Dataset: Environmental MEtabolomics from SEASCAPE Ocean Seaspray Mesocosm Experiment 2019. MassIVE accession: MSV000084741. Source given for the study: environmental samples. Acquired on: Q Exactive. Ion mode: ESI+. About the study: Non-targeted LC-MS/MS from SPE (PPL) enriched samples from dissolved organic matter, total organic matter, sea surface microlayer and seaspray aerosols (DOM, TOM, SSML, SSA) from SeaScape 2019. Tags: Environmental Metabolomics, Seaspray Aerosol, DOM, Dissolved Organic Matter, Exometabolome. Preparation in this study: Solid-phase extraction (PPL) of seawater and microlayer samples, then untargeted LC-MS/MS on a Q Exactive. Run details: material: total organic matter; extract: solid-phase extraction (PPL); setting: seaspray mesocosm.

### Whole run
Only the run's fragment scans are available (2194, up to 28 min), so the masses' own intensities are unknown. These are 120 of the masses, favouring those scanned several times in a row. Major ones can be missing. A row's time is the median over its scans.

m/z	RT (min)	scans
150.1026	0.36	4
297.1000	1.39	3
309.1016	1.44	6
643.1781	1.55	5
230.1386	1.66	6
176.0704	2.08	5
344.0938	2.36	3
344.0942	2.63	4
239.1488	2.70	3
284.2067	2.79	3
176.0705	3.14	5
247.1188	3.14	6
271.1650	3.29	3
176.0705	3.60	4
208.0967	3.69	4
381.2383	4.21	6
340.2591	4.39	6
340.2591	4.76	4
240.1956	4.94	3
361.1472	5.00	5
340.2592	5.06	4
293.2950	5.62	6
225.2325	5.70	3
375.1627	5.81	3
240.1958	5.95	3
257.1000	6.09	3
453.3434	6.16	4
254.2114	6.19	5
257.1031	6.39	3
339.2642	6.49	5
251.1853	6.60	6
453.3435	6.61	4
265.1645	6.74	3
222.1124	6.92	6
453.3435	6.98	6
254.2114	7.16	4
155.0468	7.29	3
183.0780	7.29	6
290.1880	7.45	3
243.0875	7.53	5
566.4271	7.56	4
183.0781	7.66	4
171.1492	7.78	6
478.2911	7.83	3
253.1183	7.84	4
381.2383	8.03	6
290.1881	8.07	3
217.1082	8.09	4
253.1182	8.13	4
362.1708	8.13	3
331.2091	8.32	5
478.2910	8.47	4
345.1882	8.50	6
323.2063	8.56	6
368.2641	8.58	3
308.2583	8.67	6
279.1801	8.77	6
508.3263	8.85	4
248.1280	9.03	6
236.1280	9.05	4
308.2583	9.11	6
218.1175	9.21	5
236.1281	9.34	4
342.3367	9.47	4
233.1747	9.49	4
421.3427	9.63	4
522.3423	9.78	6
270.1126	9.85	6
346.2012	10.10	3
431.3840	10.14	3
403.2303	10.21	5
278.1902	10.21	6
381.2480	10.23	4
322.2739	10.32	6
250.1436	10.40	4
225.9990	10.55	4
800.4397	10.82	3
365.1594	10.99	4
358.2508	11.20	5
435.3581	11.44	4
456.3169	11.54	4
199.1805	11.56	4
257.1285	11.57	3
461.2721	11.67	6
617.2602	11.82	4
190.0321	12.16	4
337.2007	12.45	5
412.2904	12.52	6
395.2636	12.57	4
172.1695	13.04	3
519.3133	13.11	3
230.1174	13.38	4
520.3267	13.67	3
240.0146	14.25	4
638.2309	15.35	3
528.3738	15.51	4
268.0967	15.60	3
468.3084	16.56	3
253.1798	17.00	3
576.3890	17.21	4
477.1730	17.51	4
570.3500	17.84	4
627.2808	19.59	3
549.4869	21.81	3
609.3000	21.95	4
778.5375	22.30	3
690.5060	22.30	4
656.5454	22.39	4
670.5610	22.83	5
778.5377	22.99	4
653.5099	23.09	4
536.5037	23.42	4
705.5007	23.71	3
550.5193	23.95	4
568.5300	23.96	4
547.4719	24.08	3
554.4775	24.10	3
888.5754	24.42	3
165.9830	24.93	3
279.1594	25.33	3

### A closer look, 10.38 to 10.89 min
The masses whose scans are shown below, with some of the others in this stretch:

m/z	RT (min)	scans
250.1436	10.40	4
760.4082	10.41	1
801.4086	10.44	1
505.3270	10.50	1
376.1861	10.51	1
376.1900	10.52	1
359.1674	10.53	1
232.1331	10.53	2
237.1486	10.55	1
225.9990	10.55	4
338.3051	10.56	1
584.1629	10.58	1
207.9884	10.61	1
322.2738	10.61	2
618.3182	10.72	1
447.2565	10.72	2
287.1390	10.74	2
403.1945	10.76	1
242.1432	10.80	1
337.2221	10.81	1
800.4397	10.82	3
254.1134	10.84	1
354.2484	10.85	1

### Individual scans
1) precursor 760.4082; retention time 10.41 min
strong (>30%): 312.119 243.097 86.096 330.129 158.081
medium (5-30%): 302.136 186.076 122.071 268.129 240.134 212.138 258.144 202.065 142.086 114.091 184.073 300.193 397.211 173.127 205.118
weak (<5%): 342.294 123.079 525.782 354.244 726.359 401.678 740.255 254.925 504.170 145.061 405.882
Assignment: Tentative composition C33H58N7O13+.
Fragment ions: m/z 86.096 C5H12N+ | m/z 114.091 C6H12NO+ | m/z 122.071 C6H8N3+ | m/z 142.086 C7H12NO2+ | m/z 158.081 C7H12NO3+ | m/z 186.076 C8H12NO4+ | m/z 202.065 C15H8N+ | m/z 205.118 C8H17N2O4+ | m/z 240.134 C11H18N3O3+ | m/z 243.097 C10H15N2O5+ | m/z 258.144 C11H20N3O4+ | m/z 268.129 C12H18N3O4+ | m/z 300.193 C15H22N7+ | m/z 302.136 C13H16N7O2+ | m/z 312.119 C13H18N3O6+ | m/z 330.129 C13H20N3O7+ | m/z 397.211 C23H29N2O4+

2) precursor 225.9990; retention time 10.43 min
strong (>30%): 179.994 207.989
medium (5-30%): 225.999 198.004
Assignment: [M+H]+ of C9H7NO2S2, probably 2-(1,3-benzothiazol-2-ylsulfanyl)acetic acid, O=C(O)CSc1nc2ccccc2s1.
Candidates for C9H7NO2S2 [M+H]+, with the chance of each: 2-(1,3-benzothiazol-2-ylsulfanyl)acetic acid, O=C(O)CSc1nc2ccccc2s1 (0.79) | something else (0.21)
Fragment ions: m/z 179.994 C8H6NS2+ loss of CH2O2 | m/z 198.004 C8H8NOS2+ loss of CO | m/z 207.989 C9H6NOS2+ loss of H2O | m/z 225.999 precursor

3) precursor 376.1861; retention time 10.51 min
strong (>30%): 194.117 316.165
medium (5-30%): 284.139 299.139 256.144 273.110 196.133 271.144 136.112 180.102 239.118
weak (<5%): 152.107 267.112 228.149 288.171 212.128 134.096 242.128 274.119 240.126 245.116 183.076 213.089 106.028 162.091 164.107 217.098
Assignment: Composition C19H26N3O5+; not identified further.
Fragment ions: m/z 136.112 C9H14N+ | m/z 152.107 C9H14NO+ | m/z 180.102 C10H14NO2+ | m/z 194.117 C11H16NO2+ | m/z 196.133 C11H18NO2+ | m/z 228.149 C14H18N3+ | m/z 239.118 C15H15N2O+ | m/z 256.144 C15H18N3O+ | m/z 267.112 C16H15N2O2+ | m/z 271.144 C16H19N2O2+ | m/z 273.110 C14H15N3O3+• | m/z 284.139 C16H18N3O2+ loss of C3H8O3 | m/z 288.171 C16H22N3O2+ loss of C3H4O3 | m/z 299.139 C17H19N2O3+ loss of C2H7NO2 | m/z 316.165 C17H22N3O3+ loss of C2H4O2

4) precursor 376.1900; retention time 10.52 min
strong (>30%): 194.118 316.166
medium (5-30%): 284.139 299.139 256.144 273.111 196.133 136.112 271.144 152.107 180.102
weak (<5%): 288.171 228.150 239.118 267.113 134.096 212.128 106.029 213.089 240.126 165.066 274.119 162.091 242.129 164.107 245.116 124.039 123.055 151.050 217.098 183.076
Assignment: Low-mass fragments fit 152.107 C9H14NO+, 136.112 C9H14N+.

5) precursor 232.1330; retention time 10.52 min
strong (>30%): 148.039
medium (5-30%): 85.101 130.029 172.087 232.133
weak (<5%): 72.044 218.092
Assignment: Ion C14H18NO2+, likely [M+H]+ of C14H17NO2; structure open.
Fragment ions: m/z 85.101 C6H13+ | m/z 148.039 C8H6NO2+ loss of C6H12 | m/z 232.133 precursor

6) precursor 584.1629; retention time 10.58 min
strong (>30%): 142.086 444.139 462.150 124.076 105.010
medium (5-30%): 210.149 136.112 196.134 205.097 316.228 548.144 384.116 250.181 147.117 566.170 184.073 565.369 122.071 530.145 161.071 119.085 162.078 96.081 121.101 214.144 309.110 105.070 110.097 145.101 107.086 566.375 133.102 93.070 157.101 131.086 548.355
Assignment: Low-mass fragments fit 147.117 C11H15+, 145.101 C11H13+, 142.086 C7H12NO2+, 136.112 C9H14N+, 124.076 C7H10NO+, 122.071 C6H8N3+, 121.101 C9H13+, 119.085 C9H11+, 110.097 C7H12N+, 107.086 C8H11+, 105.070 C8H9+, 96.081 C6H10N+, 93.070 C7H9+.

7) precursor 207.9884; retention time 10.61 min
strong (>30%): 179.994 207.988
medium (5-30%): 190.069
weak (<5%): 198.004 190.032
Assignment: Elutes with scan 2, and the two masses fit one molecule, C9H7NO2S2, as [M+H]+ there and [M+H-H2O]+ here. [M+H-H2O]+ of C9H7NO2S2, probably 2-(1,3-benzothiazol-2-ylsulfanyl)acetic acid, O=C(O)CSc1nc2ccccc2s1.
Candidates for C9H7NO2S2 [M+H-H2O]+, with the chance of each: 2-(1,3-benzothiazol-2-ylsulfanyl)acetic acid, O=C(O)CSc1nc2ccccc2s1 (0.79) | something else (0.21)
Fragment ions: m/z 179.994 C8H6NS2+ loss of CO | m/z 207.988 precursor

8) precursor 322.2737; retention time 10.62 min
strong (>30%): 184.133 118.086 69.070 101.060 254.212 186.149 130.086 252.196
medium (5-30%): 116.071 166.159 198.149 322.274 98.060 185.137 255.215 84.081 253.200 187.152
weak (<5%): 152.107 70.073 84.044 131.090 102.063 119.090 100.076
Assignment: Ion C20H36NO2+, likely [M+H]+ of C20H35NO2; structure open.
Fragment ions: m/z 69.070 C5H9+ | m/z 84.081 C5H10N+ | m/z 98.060 C5H8NO+ | m/z 101.060 C5H9O2+ | m/z 116.071 C5H10NO2+ | m/z 118.086 C5H12NO2+ | m/z 130.086 C6H12NO2+ | m/z 152.107 C9H14NO+ | m/z 166.159 C11H20N+ | m/z 184.133 C10H18NO2+ | m/z 186.149 C10H20NO2+ | m/z 198.149 C11H20NO2+ | m/z 252.196 C15H26NO2+ loss of C5H10 | m/z 254.212 C15H28NO2+ loss of C5H8 | m/z 322.274 precursor

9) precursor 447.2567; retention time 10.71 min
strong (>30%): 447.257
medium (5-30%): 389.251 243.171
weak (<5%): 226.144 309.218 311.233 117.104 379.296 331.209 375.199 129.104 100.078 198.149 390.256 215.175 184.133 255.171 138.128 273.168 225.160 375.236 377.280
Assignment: Ion C20H40NaO9+, likely [M+Na]+ of C20H40O9; structure open.

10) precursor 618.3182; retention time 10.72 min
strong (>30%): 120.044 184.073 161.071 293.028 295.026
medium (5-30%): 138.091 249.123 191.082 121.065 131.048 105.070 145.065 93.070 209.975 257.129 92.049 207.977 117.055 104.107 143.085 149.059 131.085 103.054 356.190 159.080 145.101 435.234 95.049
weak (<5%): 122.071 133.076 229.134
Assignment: Low-mass fragments fit 145.101 C11H13+, 143.085 C11H11+, 138.091 C8H12NO+, 131.085 C10H11+, 121.065 C8H9O+, 117.055 C5H9O3+, 105.070 C8H9+, 104.107 C5H14NO+, 103.054 C8H7+, 95.049 C6H7O+, 93.070 C7H9+, 92.049 C6H6N+.

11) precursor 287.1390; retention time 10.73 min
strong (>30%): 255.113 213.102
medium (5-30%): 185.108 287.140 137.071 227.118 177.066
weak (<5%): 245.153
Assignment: Ion C16H19N2O3+, likely [M+H]+ of C16H18N2O3; structure open.
Fragment ions: m/z 137.071 C7H9N2O+ | m/z 177.066 C9H9N2O2+ | m/z 185.108 C12H13N2+ | m/z 213.102 C13H13N2O+ loss of C3H6O2 | m/z 227.118 C14H15N2O+ loss of C2H4O2 | m/z 255.113 C15H15N2O2+ loss of CH4O | m/z 287.140 precursor

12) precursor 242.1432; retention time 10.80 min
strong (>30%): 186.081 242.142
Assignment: Best structure, with high confidence: Terbutryn, CCNc1nc(NC(C)(C)C)nc(SC)n1 (C10H19N5S, [M+H]+).
Candidates for C10H19N5S [M+H]+, with the chance of each: Terbutryn, CCNc1nc(NC(C)(C)C)nc(SC)n1 (0.97) | something else (0.03)
Fragment ions: m/z 186.081 C6H12N5S+ (*Nc1nc(NCC)nc(SC)n1) | m/z 242.142 precursor

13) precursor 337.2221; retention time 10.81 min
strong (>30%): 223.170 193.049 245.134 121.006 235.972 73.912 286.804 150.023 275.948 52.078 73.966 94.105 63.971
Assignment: Composition C16H33O7+; not identified further. This scan alone may not settle the call.

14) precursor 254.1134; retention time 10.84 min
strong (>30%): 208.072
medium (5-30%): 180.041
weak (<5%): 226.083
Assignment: Ion C11H16N3O4+, likely [M+H]+ of C11H15N3O4; structure open.
Candidates for C11H15N3O4 [M+H]+, with the chance of each: diethyl 2-[(1H-pyrazol-5-ylamino)methylidene]propanedioate, CCOC(=O)C(=CNc1ccn[nH]1)C(=O)OCC (0.06) | diethyl 2,6-diaminopyridine-3,5-dicarboxylate, CCOC(=O)c1cc(C(=O)OCC)c(N)nc1N (0.05) | something else (0.89)
Fragment ions: m/z 180.041 C7H6N3O3+ loss of C4H10O | m/z 208.072 C9H10N3O3+ loss of C2H6O

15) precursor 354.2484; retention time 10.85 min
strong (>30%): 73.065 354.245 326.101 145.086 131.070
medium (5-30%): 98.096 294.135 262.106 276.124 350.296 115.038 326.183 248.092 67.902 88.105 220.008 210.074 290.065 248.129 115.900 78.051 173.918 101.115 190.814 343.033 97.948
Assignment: Tentative composition C16H36NO7+. Another ion of the same compound would help confirm this.

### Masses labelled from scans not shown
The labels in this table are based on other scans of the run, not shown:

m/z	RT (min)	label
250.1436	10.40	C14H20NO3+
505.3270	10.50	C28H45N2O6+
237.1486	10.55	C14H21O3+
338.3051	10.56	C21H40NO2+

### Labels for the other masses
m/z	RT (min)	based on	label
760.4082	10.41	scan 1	tentatively C33H58N7O13+
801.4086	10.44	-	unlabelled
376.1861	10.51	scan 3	C19H26N3O5+
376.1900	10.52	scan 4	unlabelled
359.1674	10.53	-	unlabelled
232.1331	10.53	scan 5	probably C14H17NO2 [M+H]+
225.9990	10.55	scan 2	likely 2-(1,3-benzothiazol-2-ylsulfanyl)acetic acid, C9H7NO2S2 [M+H]+, usually a lab contaminant
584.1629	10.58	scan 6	unlabelled
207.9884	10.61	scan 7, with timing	probably [M+H-H2O]+ of the molecule that gives 225.9990 (likely 2-(1,3-benzothiazol-2-ylsulfanyl)acetic acid), usually a lab contaminant
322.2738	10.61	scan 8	probably C20H35NO2 [M+H]+
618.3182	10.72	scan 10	unlabelled
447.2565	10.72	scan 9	probably C20H40O9 [M+Na]+
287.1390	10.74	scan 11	probably C16H18N2O3 [M+H]+
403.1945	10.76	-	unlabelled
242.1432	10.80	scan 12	Terbutryn, C10H19N5S [M+H]+
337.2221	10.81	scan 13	probably C16H33O7+
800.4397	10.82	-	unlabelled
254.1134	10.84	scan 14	probably C11H15N3O4 [M+H]+
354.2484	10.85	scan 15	tentatively C16H36NO7+

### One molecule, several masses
- At 10.55 min, 2 masses probably come from one molecule, likely 2-(1,3-benzothiazol-2-ylsulfanyl)acetic acid (C9H7NO2S2), usually a lab contaminant: 225.9990 [M+H]+ and 207.9884 [M+H-H2O]+.